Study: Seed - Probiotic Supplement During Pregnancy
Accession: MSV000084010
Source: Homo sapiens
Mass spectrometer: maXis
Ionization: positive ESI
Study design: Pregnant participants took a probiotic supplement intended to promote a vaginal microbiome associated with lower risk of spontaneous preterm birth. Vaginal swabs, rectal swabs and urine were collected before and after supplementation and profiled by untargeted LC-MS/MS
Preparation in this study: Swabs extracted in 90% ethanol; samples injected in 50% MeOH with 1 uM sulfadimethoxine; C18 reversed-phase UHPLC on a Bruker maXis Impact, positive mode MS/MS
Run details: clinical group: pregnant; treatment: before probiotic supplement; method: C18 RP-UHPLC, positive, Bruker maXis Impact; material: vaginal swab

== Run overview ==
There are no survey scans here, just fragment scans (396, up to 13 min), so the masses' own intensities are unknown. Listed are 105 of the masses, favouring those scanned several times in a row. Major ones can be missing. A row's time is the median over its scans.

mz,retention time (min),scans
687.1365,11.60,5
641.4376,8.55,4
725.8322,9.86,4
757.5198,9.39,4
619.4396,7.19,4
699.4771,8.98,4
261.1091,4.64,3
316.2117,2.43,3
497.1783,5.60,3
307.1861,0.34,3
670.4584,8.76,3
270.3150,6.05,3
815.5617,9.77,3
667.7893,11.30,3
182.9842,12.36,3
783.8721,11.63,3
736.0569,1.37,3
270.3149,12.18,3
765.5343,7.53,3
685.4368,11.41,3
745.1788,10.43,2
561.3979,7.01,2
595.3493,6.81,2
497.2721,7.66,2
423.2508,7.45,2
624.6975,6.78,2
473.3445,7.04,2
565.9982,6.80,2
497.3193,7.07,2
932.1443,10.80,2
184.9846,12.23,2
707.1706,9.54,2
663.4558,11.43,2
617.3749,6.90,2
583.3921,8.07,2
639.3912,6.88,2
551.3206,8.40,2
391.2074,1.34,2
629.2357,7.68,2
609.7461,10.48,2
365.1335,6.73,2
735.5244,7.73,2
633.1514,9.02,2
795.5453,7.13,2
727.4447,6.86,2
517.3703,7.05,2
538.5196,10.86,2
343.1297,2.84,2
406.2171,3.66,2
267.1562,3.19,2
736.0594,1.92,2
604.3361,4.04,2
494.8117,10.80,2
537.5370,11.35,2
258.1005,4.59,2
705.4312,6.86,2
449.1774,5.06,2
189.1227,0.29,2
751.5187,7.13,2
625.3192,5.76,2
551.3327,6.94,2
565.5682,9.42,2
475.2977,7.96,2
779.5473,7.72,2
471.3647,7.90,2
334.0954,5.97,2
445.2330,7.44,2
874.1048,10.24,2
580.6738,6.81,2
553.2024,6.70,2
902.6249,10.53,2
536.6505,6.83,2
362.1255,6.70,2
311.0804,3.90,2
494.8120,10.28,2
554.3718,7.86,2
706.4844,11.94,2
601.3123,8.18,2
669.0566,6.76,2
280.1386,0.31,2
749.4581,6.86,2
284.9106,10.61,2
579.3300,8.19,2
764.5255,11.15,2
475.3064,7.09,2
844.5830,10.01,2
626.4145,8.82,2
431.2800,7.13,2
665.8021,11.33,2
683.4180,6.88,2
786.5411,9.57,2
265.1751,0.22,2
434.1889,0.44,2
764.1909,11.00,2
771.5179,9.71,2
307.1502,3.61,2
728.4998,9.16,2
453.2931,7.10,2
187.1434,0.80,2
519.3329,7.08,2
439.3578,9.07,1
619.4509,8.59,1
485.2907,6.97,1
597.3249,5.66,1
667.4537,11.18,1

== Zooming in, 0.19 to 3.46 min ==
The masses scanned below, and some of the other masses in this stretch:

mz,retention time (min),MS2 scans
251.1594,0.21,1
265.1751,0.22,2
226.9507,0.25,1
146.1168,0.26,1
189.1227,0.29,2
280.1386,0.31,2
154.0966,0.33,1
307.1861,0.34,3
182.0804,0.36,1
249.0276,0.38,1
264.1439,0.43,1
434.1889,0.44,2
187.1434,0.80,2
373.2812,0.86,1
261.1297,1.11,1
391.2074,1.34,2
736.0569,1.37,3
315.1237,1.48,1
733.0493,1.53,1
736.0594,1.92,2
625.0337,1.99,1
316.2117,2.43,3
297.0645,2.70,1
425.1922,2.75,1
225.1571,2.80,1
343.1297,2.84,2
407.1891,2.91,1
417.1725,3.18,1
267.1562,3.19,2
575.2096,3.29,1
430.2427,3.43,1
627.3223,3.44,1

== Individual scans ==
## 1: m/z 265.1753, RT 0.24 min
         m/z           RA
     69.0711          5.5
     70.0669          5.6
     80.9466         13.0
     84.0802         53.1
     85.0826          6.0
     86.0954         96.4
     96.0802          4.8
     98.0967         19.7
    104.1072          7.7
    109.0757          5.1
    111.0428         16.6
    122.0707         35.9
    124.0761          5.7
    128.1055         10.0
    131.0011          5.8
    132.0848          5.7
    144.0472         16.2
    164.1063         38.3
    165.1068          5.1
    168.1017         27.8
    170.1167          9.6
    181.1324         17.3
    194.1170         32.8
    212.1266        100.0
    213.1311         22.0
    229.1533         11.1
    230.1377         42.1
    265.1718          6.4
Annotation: C11H25N2O5+; most likely C11H24N2O5 as [M+H]+. No structure assigned. Estimated probability 0.86.
Chance of each structure for C11H24N2O5 [M+H]+:
NCCCCCNC(C=O)C(O)C(O)C(O)CO (in silico) (0.05)
NCCCCCNCC(=O)C(O)C(O)C(O)CO (in silico) (0.04)
NCCCCCNC1C(O)OC(CO)C(O)C1O (in silico) (0.03)
something else (0.88)
Assigned peaks:
m/z 69.0711 C5H9+
m/z 70.0669 C4H8N+
m/z 84.0802 C5H10N+
m/z 86.0954 C5H12N+
m/z 96.0802 C6H10N+
m/z 98.0967 C6H12N+
m/z 104.1072 C5H14NO+
m/z 109.0757 C6H9N2+
m/z 111.0428 C6H7O2+
m/z 128.1055 C7H14NO+
m/z 164.1063 C10H14NO+
m/z 168.1017 C9H14NO2+
m/z 170.1167 C9H16NO2+
m/z 181.1324 C10H17N2O+
m/z 194.1170 C11H16NO2+
m/z 212.1266 C11H18NO3+ (2 H2O + NH3 lost)
m/z 229.1533 C11H21N2O3+ (2 H2O lost)
m/z 230.1377 C11H20NO4+ (H2O + NH3 lost)

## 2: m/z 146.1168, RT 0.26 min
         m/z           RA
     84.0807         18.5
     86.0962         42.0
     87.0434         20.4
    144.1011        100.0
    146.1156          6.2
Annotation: The ion is C7H16NO2+.

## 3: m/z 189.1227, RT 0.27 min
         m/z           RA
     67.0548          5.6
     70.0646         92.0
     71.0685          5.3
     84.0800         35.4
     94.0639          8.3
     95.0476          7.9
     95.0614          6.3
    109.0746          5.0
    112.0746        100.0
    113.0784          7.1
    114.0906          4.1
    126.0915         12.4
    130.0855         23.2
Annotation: C8H17N2O3+; most likely C8H16N2O3 as [M+H]+. No structure assigned. Estimated probability 0.84.
Chance of each structure for C8H16N2O3 [M+H]+:
N-alpha-acetyllysine, CC(=O)NC(CCCCN)C(=O)O (0.06)
CC(=O)NCCCC(N)CC(=O)O (0.05)
something else (0.89)
Assigned peaks:
m/z 67.0548 C5H7+
m/z 70.0646 C4H8N+
m/z 84.0800 C5H10N+
m/z 94.0639 C6H8N+
m/z 95.0476 C6H7O+
m/z 95.0614 C5H7N2+
m/z 109.0746 C6H9N2+
m/z 112.0746 C6H10NO+ (C2H7NO2 lost)
m/z 114.0906 C6H12NO+ (C2H5NO2 lost)
m/z 126.0915 C7H12NO+ (CH5NO2 lost)
m/z 130.0855 C6H12NO2+ (C2H5NO lost)

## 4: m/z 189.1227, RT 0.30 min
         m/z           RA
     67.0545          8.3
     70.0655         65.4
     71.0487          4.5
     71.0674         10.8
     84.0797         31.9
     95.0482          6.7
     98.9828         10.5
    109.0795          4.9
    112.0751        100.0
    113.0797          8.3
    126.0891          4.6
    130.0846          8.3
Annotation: C8H17N2O3+; most likely C8H16N2O3 as [M+H]+. No structure assigned. Estimated probability 0.84.
Chance of each structure for C8H16N2O3 [M+H]+:
N-alpha-acetyllysine, CC(=O)NC(CCCCN)C(=O)O (0.06)
CC(=O)NCCCC(N)CC(=O)O (0.05)
something else (0.89)
Assigned peaks:
m/z 67.0545 C5H7+
m/z 70.0655 C4H8N+
m/z 71.0487 C4H7O+
m/z 84.0797 C5H10N+
m/z 95.0482 C6H7O+
m/z 112.0751 C6H10NO+ (C2H7NO2 lost)
m/z 130.0846 C6H12NO2+ (C2H5NO lost)

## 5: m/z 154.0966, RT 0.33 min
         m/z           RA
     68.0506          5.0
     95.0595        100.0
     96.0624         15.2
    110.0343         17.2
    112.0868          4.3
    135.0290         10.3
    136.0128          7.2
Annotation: Tentatively N-Acetylhistamine, CC(=O)NCCc1c[nH]cn1 or a related isomer (C7H11N3O, [M+H]+). Estimated probability 0.56.
Chance of each structure for C7H11N3O [M+H]+:
N-Acetylhistamine, CC(=O)NCCc1c[nH]cn1 (0.47)
something else (0.53)
Assigned peaks:
m/z 68.0506 C4H6N+ (C3H6N2O lost)
m/z 95.0595 C5H7N2+ (C2H5NO lost)
m/z 110.0343 C4H4N3O+ (C3H8 lost)
m/z 112.0868 C5H10N3+ (C2H2O lost)

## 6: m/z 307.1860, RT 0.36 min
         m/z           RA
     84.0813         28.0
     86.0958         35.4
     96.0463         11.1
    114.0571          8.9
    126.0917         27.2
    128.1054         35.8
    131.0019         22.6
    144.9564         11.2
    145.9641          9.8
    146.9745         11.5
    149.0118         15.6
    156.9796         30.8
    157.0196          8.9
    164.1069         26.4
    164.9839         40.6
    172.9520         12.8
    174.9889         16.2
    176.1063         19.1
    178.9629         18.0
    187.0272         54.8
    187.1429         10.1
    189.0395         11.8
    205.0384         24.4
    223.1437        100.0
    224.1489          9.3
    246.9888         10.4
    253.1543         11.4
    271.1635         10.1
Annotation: C13H27N2O6+; most likely C13H26N2O6 as [M+H]+. No structure assigned. Estimated probability 0.93. Class: Organooxygen compounds. This scan alone may not settle the call.
Chance of each structure for C13H26N2O6 [M+H]+:
CC(=O)NCCCCCNCC(=O)C(O)C(O)C(O)CO (in silico) (0.16)
CC(=O)NCCCCCNCC1(O)OC(CO)C(O)C1O (in silico) (0.03)
something else (0.81)
Assigned peaks:
m/z 84.0813 C5H10N+
m/z 86.0958 C5H12N+
m/z 96.0463 C5H6NO+
m/z 126.0917 C7H12NO+
m/z 128.1054 C7H14NO+
m/z 164.1069 C10H14NO+
m/z 176.1063 C11H14NO+
m/z 187.1429 C9H19N2O2+
m/z 223.1437 C12H19N2O2+
m/z 253.1543 C13H21N2O3+ (3 H2O lost)
m/z 271.1635 C13H23N2O4+ (2 H2O lost)

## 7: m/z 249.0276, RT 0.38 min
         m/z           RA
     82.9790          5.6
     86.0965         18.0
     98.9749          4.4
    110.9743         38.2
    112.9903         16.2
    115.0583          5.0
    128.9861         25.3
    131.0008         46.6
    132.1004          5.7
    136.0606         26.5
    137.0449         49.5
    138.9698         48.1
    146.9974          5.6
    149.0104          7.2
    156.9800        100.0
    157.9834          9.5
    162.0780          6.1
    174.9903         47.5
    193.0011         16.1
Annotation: Likely calcium adduct ion: CaC7H13O7+. Estimated probability 0.85.

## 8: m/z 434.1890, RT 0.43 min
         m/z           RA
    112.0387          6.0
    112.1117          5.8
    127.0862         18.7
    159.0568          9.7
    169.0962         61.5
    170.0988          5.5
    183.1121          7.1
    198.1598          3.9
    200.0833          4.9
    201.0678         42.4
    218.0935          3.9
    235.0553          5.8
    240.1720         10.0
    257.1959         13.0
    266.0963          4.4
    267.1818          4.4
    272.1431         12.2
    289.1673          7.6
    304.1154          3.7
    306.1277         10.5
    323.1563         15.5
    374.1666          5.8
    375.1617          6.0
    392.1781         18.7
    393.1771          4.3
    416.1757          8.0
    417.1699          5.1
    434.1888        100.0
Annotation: Mass differences fit H2O to 416.1757, C2H2O to 392.1781. Fragments with one fitting formula: 112.1117 C7H14N+.

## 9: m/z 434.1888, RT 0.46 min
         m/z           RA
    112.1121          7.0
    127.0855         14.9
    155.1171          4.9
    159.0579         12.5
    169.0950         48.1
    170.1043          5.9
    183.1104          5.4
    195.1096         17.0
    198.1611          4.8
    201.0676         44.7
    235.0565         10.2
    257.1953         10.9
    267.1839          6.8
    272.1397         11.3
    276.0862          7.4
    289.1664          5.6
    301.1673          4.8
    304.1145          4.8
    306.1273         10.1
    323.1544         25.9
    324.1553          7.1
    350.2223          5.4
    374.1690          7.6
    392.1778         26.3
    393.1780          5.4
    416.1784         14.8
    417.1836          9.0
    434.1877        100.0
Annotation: Mass differences fit H2O to 416.1784, C2H2O to 392.1778, C2H4O2 to 374.1690. Fragments with one fitting formula: 112.1121 C7H14N+.

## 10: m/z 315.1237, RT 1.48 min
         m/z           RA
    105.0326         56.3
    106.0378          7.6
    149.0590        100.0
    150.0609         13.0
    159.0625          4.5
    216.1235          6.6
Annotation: [M+H]+ of C18H18O5; probably Diethylene glycol dibenzoate, O=C(OCCOCCOC(=O)c1ccccc1)c1ccccc1 or a near isomer. Estimated probability 0.88.
Chance of each structure for C18H18O5 [M+H]+:
Diethylene glycol dibenzoate, O=C(OCCOCCOC(=O)c1ccccc1)c1ccccc1 (0.42)
something else (0.58)
Assigned peaks:
m/z 105.0326 C7H5O+
m/z 149.0590 C9H9O2+

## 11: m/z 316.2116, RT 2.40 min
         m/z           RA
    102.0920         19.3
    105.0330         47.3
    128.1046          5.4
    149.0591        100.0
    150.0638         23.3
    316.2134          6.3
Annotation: A weak lead: CAR 9:1;O, C16H29NO5, [M+H]+. This scan alone may not settle the call. Estimated probability 0.57.
Assigned peaks:
m/z 102.0920 C5H12NO+
m/z 105.0330 C7H5O+
m/z 149.0591 C9H9O2+
m/z 316.2134 C16H30NO5+ precursor

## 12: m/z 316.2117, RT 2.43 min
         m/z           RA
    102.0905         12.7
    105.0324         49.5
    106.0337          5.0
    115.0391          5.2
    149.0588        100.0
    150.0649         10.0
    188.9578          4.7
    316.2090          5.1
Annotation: A weak lead: CAR 9:1;O, C16H29NO5, [M+H]+. This scan alone may not settle the call. Estimated probability 0.59.
Assigned peaks:
m/z 102.0905 C5H12NO+
m/z 105.0324 C7H5O+
m/z 115.0391 C5H7O3+
m/z 149.0588 C9H9O2+
m/z 316.2090 C16H30NO5+ precursor

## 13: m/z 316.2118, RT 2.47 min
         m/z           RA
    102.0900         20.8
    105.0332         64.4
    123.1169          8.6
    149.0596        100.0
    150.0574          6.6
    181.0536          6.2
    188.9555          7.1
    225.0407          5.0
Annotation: A weak lead: CAR 9:1;O, C16H29NO5, [M+H]+. This scan alone may not settle the call. Estimated probability 0.61.
Assigned peaks:
m/z 102.0900 C5H12NO+
m/z 105.0332 C7H5O+
m/z 123.1169 C9H15+
m/z 149.0596 C9H9O2+

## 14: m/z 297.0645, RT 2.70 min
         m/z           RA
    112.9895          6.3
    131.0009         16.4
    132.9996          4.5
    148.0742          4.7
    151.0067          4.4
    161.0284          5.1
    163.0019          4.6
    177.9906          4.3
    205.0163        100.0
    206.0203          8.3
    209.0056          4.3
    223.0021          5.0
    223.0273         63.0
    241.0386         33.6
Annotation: Formula candidates: C11H13N4O4S+, score 0.33.

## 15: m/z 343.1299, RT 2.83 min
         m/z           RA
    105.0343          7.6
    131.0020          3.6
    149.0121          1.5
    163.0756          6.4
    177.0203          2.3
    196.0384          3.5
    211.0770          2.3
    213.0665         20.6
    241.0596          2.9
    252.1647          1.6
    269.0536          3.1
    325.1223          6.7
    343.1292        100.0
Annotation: Formula candidates: C18H19N2O5+, score 0.88. If right, neutral C18H18N2O5, [M+H]+. If C18H19N2O5+: fragments: 325.1223 C18H17N2O4+, 269.0536 C14H9N2O4+, 241.0596 C13H9N2O3+, 213.0665 C12H9N2O2+, 211.0770 C14H11O2+, 177.0203 C9H5O4+, 163.0756 C10H11O2+, 105.0343 C7H5O+.

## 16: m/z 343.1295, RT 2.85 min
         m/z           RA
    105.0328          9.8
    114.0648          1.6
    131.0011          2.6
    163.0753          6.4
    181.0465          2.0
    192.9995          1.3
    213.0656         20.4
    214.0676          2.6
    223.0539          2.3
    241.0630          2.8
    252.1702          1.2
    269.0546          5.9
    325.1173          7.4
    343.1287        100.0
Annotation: Mass differences fit H2O to 325.1173. Fragments with one fitting formula: 114.0648 C4H8N3O+.

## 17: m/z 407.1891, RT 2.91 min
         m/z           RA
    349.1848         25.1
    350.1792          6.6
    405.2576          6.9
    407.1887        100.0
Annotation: Ion formula probably C16H32NaO10+. Estimated probability 0.50.

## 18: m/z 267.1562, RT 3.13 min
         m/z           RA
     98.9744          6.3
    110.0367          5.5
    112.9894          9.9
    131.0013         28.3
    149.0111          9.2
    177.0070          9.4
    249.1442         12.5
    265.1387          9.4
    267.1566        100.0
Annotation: Ion formula probably C15H23O4+. This scan alone may not settle the call.

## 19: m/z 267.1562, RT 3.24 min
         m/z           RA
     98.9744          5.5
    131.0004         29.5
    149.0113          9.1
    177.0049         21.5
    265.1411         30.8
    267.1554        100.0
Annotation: The ion is C13H24NaO4+. This scan alone may not settle the call.

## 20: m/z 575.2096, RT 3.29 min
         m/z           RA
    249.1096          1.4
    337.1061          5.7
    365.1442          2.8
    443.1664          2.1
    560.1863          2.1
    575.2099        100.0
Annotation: Ion formula probably C27H36NaO12+. Estimated probability 0.72.
Chance of each structure for C27H36O12 [M+Na]+:
Lyoniside, COc1cc(C2c3c(cc(OC)c(O)c3OC)CC(CO)C2COC2OCC(O)C(O)C2O)cc(OC)c1O (0.38)
something else (0.62)
Assigned peaks:
m/z 337.1061 C18H18NaO5+
m/z 443.1664 C22H28NaO8+
m/z 575.2099 C27H36NaO12+ precursor

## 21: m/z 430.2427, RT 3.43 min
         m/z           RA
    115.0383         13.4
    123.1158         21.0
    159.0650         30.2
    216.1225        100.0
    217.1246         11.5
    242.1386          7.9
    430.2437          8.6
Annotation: Likely COC(=O)CCC(=O)OCCN1C(C)(C)CC(OC(=O)CCC(=O)OC)CC1(C)C (C21H35NO8, [M+H]+). Estimated probability 0.78.
Chance of each structure for C21H35NO8 [M+H]+:
COC(=O)CCC(=O)OCCN1C(C)(C)CC(OC(=O)CCC(=O)OC)CC1(C)C (0.78)
something else (0.22)
Assigned peaks:
m/z 115.0383 C5H7O3+
m/z 123.1158 C9H15+
m/z 159.0650 C7H11O4+
m/z 216.1225 C10H18NO4+
m/z 242.1386 C12H20NO4+
m/z 430.2437 C21H36NO8+ precursor

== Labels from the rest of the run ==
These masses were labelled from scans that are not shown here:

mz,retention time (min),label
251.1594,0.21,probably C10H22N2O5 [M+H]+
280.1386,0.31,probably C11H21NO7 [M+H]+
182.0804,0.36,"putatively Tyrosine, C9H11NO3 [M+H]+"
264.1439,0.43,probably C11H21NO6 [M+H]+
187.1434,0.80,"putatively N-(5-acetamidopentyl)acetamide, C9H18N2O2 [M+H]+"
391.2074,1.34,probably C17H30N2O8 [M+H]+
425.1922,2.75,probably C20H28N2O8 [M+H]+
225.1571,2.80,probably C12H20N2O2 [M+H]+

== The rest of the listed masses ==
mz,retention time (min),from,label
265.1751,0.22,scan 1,probably C11H24N2O5 [M+H]+
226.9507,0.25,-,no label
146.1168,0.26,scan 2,probably C7H16NO2+
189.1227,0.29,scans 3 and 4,probably C8H16N2O3 [M+H]+
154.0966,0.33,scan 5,"tentatively N-Acetylhistamine or an isomer, C7H11N3O [M+H]+"
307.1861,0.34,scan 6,probably C13H26N2O6 [M+H]+
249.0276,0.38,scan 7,probably a calcium adduct ion
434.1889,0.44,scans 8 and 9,no label
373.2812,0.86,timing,probably [2M+H]+ of the molecule that gives 187.1434 (putatively N-(5-acetamidopentyl)acetamide)
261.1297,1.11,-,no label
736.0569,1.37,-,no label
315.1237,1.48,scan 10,"likely Diethylene glycol dibenzoate or an isomer, C18H18O5 [M+H]+, usually a lab contaminant"
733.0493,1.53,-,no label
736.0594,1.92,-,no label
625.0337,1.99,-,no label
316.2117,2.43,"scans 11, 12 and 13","tentatively CAR 9:1;O, C16H29NO5 [M+H]+"
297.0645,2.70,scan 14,no label
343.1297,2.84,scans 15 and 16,no label
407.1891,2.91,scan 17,tentatively C16H32NaO10+
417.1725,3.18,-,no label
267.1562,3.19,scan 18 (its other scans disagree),tentatively C15H23O4+
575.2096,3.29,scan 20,tentatively C27H36NaO12+
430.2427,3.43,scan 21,"likely COC(=O)CCC(=O)OCCN1C(C)(C)CC(OC(=O)CCC(=O)OC)CC1(C)C, C21H35NO8 [M+H]+, usually a lab contaminant"
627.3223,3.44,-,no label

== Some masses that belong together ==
- At 0.80 min, 2 masses probably come from one molecule, putatively N-(5-acetamidopentyl)acetamide (C9H18N2O2): 187.1434 [M+H]+ and 373.2812 [2M+H]+.